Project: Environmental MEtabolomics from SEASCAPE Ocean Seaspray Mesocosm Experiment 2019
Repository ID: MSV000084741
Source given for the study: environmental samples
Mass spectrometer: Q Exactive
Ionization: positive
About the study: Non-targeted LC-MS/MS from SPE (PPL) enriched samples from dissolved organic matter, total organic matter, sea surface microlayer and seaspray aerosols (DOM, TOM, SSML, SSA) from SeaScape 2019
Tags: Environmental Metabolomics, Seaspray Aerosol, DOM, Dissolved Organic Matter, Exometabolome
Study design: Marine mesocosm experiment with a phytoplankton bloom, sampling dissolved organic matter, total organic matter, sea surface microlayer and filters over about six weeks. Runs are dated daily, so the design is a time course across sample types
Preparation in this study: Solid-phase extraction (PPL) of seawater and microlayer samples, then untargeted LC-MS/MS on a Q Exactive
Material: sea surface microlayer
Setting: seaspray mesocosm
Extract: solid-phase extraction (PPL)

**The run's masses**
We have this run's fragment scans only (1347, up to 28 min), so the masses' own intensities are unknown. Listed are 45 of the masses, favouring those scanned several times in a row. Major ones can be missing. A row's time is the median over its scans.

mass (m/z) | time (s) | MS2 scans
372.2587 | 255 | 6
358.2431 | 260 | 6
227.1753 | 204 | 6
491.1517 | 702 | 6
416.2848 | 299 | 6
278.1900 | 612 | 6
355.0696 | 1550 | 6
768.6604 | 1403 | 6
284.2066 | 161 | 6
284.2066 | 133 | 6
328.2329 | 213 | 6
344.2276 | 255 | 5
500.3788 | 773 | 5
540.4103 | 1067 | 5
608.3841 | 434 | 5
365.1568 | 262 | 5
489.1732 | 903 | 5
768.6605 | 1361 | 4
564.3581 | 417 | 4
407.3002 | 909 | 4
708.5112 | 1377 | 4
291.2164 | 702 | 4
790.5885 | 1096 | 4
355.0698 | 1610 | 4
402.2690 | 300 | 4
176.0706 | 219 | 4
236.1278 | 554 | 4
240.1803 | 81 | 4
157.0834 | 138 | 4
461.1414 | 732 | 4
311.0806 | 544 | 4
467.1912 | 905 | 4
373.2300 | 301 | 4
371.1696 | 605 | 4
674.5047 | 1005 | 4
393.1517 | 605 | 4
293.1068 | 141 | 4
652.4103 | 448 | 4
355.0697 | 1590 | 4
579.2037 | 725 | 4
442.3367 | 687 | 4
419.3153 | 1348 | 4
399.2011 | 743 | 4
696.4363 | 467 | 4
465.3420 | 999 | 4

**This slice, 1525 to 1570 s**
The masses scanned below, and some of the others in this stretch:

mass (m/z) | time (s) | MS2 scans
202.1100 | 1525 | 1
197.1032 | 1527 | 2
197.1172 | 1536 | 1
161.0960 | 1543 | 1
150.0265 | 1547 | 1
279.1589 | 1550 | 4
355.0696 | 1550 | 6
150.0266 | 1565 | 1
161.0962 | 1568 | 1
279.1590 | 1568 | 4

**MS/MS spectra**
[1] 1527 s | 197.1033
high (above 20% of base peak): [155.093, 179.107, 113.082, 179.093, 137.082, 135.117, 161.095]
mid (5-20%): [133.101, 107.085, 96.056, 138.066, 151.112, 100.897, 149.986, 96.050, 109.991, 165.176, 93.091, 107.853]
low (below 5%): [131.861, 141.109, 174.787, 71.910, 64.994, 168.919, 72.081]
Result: Ion C8H13N4O2+, likely [M+H]+ of C8H12N4O2; structure open. Estimated probability 0.97.
Peak formulas, by exact mass:
- 72.081 C4H10N+ loss of C4H3N3O2
- 96.056 C4H6N3+ loss of C4H7NO2
- 113.082 C4H9N4+ loss of C4H4O2
- 137.082 C6H9N4+ loss of C2H4O2
- 138.066 C6H8N3O+ loss of C2H5NO
- 155.093 C6H11N4O+ loss of C2H2O
- 179.093 C8H11N4O+ loss of H2O

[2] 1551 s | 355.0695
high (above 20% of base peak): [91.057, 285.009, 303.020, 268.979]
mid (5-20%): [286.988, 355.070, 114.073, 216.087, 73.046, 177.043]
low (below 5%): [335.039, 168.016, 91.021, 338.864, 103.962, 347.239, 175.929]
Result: Likely siloxane background ion. Estimated probability 0.95.

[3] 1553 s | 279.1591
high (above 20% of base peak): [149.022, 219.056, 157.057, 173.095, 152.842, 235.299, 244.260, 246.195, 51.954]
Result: Ion C16H23O4+, likely [M+H]+ of C16H22O4; structure open.

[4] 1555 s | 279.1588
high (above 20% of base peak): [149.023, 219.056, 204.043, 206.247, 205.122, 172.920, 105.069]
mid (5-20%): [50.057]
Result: Ion C16H23O4+, likely [M+H]+ of C16H22O4; structure open.

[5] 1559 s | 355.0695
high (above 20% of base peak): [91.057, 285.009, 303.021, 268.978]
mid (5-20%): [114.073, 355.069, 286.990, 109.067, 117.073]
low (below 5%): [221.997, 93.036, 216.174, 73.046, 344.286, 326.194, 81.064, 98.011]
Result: Likely siloxane background ion. Estimated probability 0.95.

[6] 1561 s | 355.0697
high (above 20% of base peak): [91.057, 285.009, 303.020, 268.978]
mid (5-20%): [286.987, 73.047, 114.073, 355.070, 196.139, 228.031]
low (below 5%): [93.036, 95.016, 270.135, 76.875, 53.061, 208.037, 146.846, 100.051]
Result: Likely siloxane background ion. Estimated probability 0.95.

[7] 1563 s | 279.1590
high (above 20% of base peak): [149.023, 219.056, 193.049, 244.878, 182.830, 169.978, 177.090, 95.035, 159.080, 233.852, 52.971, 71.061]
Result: Ion C16H23O4+, likely [M+H]+ of C16H22O4; structure open.

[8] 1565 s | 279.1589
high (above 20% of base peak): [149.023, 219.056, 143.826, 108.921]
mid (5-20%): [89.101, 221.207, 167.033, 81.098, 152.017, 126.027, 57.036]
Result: Ion C16H23O4+, likely [M+H]+ of C16H22O4; structure open.

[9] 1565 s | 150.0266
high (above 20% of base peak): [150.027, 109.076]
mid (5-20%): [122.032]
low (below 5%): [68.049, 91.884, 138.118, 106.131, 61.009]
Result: Losses from the precursor: CO to 122.032.

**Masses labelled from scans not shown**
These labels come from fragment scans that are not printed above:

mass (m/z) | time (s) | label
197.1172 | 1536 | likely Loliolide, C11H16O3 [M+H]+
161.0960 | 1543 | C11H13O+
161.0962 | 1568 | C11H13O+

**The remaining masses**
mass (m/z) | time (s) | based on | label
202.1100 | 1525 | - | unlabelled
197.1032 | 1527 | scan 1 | probably C8H12N4O2 [M+H]+
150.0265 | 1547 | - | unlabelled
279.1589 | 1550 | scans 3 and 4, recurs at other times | probably C16H22O4 [M+H]+ (perhaps background, or a peak's tail)
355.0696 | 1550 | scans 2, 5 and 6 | probably a siloxane background ion
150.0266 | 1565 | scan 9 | unlabelled
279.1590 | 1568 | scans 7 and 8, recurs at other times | probably C16H22O4 [M+H]+ (perhaps background, or a peak's tail)